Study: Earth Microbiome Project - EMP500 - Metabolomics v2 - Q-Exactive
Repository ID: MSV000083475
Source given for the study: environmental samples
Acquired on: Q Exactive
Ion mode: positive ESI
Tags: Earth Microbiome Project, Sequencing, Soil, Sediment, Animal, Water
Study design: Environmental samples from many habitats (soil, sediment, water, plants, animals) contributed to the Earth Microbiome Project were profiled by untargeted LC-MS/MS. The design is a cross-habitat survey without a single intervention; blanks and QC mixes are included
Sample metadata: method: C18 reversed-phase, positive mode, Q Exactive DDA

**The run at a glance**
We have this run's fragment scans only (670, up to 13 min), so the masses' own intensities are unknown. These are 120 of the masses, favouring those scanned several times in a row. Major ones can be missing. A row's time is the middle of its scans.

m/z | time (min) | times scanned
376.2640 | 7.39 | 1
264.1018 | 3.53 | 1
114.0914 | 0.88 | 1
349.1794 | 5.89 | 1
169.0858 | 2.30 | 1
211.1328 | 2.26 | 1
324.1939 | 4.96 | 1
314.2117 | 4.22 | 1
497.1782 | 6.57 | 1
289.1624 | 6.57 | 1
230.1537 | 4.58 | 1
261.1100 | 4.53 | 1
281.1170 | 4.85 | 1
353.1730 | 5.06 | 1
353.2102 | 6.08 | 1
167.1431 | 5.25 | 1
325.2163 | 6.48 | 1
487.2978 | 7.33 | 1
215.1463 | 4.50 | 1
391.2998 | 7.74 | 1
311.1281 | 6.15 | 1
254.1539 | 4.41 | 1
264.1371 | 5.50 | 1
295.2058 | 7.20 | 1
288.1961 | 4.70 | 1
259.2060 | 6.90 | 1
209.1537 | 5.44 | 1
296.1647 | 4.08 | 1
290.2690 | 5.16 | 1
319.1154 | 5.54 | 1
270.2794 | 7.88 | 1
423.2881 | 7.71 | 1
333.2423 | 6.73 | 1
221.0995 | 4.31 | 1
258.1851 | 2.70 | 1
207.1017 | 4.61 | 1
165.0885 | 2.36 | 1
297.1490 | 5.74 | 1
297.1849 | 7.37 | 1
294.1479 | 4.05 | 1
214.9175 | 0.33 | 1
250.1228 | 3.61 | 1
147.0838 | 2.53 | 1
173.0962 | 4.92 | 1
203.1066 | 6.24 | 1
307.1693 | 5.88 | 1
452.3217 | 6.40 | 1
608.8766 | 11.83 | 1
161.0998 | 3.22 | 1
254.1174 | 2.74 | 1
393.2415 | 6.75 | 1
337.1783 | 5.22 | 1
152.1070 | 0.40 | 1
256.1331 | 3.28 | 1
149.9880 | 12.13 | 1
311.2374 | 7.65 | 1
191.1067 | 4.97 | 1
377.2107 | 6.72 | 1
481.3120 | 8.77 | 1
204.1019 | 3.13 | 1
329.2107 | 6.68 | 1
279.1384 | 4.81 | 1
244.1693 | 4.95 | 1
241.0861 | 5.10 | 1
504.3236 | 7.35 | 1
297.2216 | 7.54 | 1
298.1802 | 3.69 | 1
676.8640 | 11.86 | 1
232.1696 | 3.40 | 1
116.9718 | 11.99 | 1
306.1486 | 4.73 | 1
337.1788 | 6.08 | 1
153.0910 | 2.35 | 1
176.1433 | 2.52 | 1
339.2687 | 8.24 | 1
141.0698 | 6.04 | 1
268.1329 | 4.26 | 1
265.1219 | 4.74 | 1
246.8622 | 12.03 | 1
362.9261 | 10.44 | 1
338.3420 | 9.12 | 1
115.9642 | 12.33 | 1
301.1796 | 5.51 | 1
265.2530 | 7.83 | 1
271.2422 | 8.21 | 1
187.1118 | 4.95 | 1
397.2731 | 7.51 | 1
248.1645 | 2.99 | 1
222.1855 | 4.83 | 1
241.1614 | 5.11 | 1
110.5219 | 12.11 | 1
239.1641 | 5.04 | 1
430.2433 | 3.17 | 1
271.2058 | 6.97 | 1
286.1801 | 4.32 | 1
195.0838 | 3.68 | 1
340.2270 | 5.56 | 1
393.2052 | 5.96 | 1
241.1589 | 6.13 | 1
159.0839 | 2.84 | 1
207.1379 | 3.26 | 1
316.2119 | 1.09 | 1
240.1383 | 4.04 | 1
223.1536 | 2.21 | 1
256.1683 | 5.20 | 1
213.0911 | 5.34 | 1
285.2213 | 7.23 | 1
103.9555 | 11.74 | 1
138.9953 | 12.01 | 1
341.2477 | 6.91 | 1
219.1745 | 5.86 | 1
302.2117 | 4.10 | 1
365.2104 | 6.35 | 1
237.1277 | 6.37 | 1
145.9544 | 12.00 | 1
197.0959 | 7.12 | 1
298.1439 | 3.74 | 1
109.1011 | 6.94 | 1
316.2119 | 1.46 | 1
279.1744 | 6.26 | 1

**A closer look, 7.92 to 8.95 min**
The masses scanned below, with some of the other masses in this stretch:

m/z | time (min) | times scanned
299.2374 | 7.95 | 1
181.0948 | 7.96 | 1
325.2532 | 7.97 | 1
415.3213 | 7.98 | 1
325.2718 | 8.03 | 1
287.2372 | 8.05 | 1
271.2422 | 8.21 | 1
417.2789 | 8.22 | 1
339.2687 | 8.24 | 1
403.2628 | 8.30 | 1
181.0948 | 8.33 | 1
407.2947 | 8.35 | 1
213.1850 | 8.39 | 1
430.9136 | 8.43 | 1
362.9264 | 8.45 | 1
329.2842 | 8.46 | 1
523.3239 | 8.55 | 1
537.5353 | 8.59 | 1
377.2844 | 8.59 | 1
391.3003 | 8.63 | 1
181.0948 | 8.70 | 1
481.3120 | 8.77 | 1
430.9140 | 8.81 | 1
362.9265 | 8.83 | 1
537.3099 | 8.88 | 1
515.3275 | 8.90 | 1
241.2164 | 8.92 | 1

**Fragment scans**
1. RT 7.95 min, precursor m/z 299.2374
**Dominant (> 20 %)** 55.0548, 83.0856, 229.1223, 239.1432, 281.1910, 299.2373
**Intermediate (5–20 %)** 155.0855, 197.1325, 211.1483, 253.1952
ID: Ion formula probably C21H31O+. Another ion of the same compound would help confirm this.

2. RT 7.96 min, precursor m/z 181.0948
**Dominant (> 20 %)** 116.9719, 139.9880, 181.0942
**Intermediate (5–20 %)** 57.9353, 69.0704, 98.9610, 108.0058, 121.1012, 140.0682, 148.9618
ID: Ion formula probably C7H14N2NaO2+. Much of the strong signal is not assigned to this ion.

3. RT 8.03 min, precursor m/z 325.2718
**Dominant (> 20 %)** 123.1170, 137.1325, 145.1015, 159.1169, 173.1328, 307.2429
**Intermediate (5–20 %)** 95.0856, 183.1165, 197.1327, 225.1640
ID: By mass alone: 137.1325 C10H17+, 123.1170 C9H15+, 95.0856 C7H11+.

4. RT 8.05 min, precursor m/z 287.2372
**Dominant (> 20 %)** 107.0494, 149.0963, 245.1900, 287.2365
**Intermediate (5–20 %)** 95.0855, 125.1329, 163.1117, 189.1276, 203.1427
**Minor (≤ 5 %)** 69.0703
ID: Likely 14-Isopropylpodocarpa-8,11,13-trien-13-ol, CC(C)c1c(O)ccc2c1CCC1C(C)(C)CCCC21C (C20H30O, [M+H]+). Likely class: Prenol lipids.
Fragment ions: 69.0703: C5H9+ | 95.0855: C7H11+ | 107.0494: C7H7O+ | 125.1329: C9H17+ | 149.0963: C10H13O+ | 163.1117: C11H15O+ | 189.1276: C13H17O+ (loss of C7H14) | 203.1427: C14H19O+ (loss of C6H12) | 245.1900: C17H25O+ (loss of C3H6) | 287.2365: C20H31O+ (precursor)
Candidates for C20H30O [M+H]+, with the chance of each: 0.78 14-Isopropylpodocarpa-8,11,13-trien-13-ol, CC(C)c1c(O)ccc2c1CCC1C(C)(C)CCCC21C | 0.07 Ferruginol, CC(C)c1cc2c(cc1O)C1(C)CCCC(C)(C)C1CC2 | 0.15 none of these

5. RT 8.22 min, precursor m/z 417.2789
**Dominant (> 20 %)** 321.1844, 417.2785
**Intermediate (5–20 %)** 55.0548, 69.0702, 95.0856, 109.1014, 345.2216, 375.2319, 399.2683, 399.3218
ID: Ion formula probably C29H37O2+.
Fragment ions: 55.0548: C4H7+ | 69.0702: C5H9+ | 95.0856: C7H11+ | 109.1014: C8H13+ | 321.1844: C22H25O2+ (loss of C7H12) | 345.2216: C25H29O+ (loss of C4H8O) | 375.2319: C26H31O2+ (loss of C3H6) | 399.2683: C29H35O+ (loss of H2O) | 417.2785: C29H37O2+ (precursor)

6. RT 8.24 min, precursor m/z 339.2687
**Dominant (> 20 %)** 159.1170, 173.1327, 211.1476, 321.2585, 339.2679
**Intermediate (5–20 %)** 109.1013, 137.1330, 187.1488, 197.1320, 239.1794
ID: Composition C24H35O+; not identified further.
Fragment ions: 109.1013: C8H13+ | 137.1330: C10H17+ | 159.1170: C12H15+ | 173.1327: C13H17+ | 187.1488: C14H19+ | 197.1320: C15H17+ | 211.1476: C16H19+ | 239.1794: C18H23+ | 321.2585: C24H33+ (loss of H2O) | 339.2679: C24H35O+ (precursor)

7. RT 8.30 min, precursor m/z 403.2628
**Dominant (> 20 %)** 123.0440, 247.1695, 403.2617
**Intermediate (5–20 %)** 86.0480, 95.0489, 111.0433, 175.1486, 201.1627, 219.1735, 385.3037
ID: Formula candidates: C28H35O2+ 0.82. If C28H35O2+: fragment formulas: 247.1695 C16H23O2+, 219.1735 C15H23O+, 175.1486 C13H19+, 123.0440 C7H7O2+, 111.0433 C6H7O2+, 95.0489 C6H7O+.

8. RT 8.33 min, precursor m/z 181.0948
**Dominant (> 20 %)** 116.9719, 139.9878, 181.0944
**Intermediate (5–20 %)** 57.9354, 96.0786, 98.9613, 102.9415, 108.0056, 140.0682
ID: Ion formula probably C7H14N2NaO2+. Much of the strong signal is not assigned to this ion.

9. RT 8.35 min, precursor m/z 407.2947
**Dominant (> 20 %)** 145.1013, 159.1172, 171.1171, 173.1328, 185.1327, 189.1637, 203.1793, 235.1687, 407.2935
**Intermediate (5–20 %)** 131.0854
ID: Composition C28H39O2+; not identified further.
Fragment ions: 131.0854: C10H11+ | 145.1013: C11H13+ | 159.1172: C12H15+ | 171.1171: C13H15+ | 173.1328: C13H17+ | 185.1327: C14H17+ | 189.1637: C14H21+ | 203.1793: C15H23+ | 235.1687: C15H23O2+ | 407.2935: C28H39O2+ (precursor)

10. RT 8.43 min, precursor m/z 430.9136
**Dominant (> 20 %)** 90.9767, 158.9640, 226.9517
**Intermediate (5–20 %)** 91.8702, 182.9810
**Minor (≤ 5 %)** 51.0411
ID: Likely salt cluster ion.

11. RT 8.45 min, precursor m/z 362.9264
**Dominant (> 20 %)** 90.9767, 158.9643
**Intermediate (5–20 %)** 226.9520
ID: Likely salt cluster ion.

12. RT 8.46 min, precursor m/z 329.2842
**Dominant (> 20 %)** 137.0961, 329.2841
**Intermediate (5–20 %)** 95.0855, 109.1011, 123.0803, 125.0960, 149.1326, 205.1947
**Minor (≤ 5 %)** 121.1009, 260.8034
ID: Composition C23H37O+; not identified further.
Fragment ions: 95.0855: C7H11+ | 109.1011: C8H13+ | 121.1009: C9H13+ | 123.0803: C8H11O+ | 125.0960: C8H13O+ | 137.0961: C9H13O+ | 149.1326: C11H17+ | 205.1947: C15H25+ | 329.2841: C23H37O+ (precursor)

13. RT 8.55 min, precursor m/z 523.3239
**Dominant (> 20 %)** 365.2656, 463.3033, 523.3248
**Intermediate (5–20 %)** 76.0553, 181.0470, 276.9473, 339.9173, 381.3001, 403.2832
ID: Ion C27H48NaO8+, likely [M+Na]+ of C27H48O8; structure open.
Fragment ions: 181.0470: C7H10NaO4+ | 365.2656: C20H38NaO4+ | 381.3001: C23H41O4+ | 463.3033: C25H44NaO6+ (loss of C2H4O2) | 523.3248: C27H48NaO8+ (precursor)

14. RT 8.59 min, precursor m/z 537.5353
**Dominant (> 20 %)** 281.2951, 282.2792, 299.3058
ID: Likely N-[2-(hexadecanoylamino)ethyl]hexadecanamide, CCCCCCCCCCCCCCCC(=O)NCCNC(=O)CCCCCCCCCCCCCCC or a close isomer (C34H68N2O2, [M+H]+). Likely class: Fatty Acyls.
Fragment ions: 281.2951: C18H37N2+ | 282.2792: C18H36NO+ | 299.3058: C18H39N2O+

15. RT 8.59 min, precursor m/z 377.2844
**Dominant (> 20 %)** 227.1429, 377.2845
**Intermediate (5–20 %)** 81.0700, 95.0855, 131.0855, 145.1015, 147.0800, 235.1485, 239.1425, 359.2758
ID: Ion formula probably C27H37O+. Likely class: Steroids and steroid derivatives.
Fragment ions: 81.0700: C6H9+ | 95.0855: C7H11+ | 131.0855: C10H11+ | 145.1015: C11H13+ | 147.0800: C10H11O+ | 227.1429: C16H19O+ | 235.1485: C18H19+ | 239.1425: C17H19O+ | 377.2845: C27H37O+ (precursor)

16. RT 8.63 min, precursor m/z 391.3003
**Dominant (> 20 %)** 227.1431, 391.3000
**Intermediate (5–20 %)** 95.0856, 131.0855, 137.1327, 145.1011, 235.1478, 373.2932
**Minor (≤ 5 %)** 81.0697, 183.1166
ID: Ion formula probably C28H39O+.
Fragment ions: 81.0697: C6H9+ | 95.0856: C7H11+ | 131.0855: C10H11+ | 137.1327: C10H17+ | 145.1011: C11H13+ | 183.1166: C14H15+ | 227.1431: C16H19O+ | 235.1478: C18H19+ | 391.3000: C28H39O+ (precursor)

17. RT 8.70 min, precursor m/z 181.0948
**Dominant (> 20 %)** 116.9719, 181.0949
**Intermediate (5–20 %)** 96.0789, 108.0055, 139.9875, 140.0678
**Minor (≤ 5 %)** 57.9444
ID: Ion formula probably C7H14N2NaO2+.

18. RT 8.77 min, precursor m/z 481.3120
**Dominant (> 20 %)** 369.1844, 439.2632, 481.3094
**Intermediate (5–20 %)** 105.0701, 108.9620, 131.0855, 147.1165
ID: By mass alone: 147.1165 C11H15+, 131.0855 C10H11+, 105.0701 C8H9+. Formula candidates: C34H41O2+ 0.29.

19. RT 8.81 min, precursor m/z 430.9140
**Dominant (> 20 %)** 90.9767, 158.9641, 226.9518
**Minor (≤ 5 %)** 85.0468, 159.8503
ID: Likely salt cluster ion.

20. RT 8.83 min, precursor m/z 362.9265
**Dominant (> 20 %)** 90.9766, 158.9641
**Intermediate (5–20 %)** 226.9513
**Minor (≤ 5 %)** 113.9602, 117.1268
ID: Likely salt cluster ion.

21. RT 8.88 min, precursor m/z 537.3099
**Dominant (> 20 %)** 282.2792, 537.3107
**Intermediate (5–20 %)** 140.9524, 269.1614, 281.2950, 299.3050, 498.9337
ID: Ion formula probably C31H47NaO4P+. Another ion of the same compound would help confirm this.

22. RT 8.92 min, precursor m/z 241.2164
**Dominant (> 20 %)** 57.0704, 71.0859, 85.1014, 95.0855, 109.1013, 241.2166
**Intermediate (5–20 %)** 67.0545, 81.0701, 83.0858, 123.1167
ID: Composition C15H29O2+; not identified further. Likely class: Fatty Acyls.
Fragment ions: 57.0704: C4H9+ | 67.0545: C5H7+ | 71.0859: C5H11+ | 81.0701: C6H9+ | 83.0858: C6H11+ | 85.1014: C6H13+ | 95.0855: C7H11+ | 109.1013: C8H13+ | 123.1167: C9H15+ | 241.2166: C15H29O2+ (precursor)

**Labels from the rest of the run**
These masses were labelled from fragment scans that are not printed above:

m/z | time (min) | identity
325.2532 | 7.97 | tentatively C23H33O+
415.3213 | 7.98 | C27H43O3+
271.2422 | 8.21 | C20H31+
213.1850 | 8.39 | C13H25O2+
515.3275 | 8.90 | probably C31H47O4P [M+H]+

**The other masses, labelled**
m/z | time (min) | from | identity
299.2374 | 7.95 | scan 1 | tentatively C21H31O+
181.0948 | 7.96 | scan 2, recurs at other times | tentatively C7H14N2NaO2+ (the spectrum may be mixed) (perhaps background, or a peak's tail)
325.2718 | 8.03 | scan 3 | unknown
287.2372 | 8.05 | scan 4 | likely 14-Isopropylpodocarpa-8,11,13-trien-13-ol, C20H30O [M+H]+
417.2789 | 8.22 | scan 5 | tentatively C29H37O2+
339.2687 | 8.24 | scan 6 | C24H35O+
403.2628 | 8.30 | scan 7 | unknown
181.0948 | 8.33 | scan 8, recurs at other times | tentatively C7H14N2NaO2+ (the spectrum may be mixed) (perhaps background, or a peak's tail)
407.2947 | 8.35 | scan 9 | C28H39O2+
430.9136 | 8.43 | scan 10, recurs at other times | probably a salt cluster ion (perhaps background, or a peak's tail)
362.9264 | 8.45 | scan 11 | probably a salt cluster ion
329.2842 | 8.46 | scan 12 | C23H37O+
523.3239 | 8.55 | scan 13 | probably C27H48O8 [M+Na]+
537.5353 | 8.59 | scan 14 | likely N-[2-(hexadecanoylamino)ethyl]hexadecanamide or an isomer, C34H68N2O2 [M+H]+, usually a lab contaminant
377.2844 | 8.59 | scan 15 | tentatively C27H37O+
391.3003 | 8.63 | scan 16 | tentatively C28H39O+
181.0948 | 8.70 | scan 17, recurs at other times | tentatively C7H14N2NaO2+ (perhaps background, or a peak's tail)
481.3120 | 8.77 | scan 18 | unknown
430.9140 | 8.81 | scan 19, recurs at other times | probably a salt cluster ion (perhaps background, or a peak's tail)
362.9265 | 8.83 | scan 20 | probably a salt cluster ion
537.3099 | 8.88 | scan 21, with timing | probably [M+Na]+ of the molecule that gives 515.3275 (C31H47O4P)
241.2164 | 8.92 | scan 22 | C15H29O2+

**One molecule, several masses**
- At 8.90 min, 2 masses probably come from one molecule, C31H47O4P: 515.3275 [M+H]+ and 537.3099 [M+Na]+.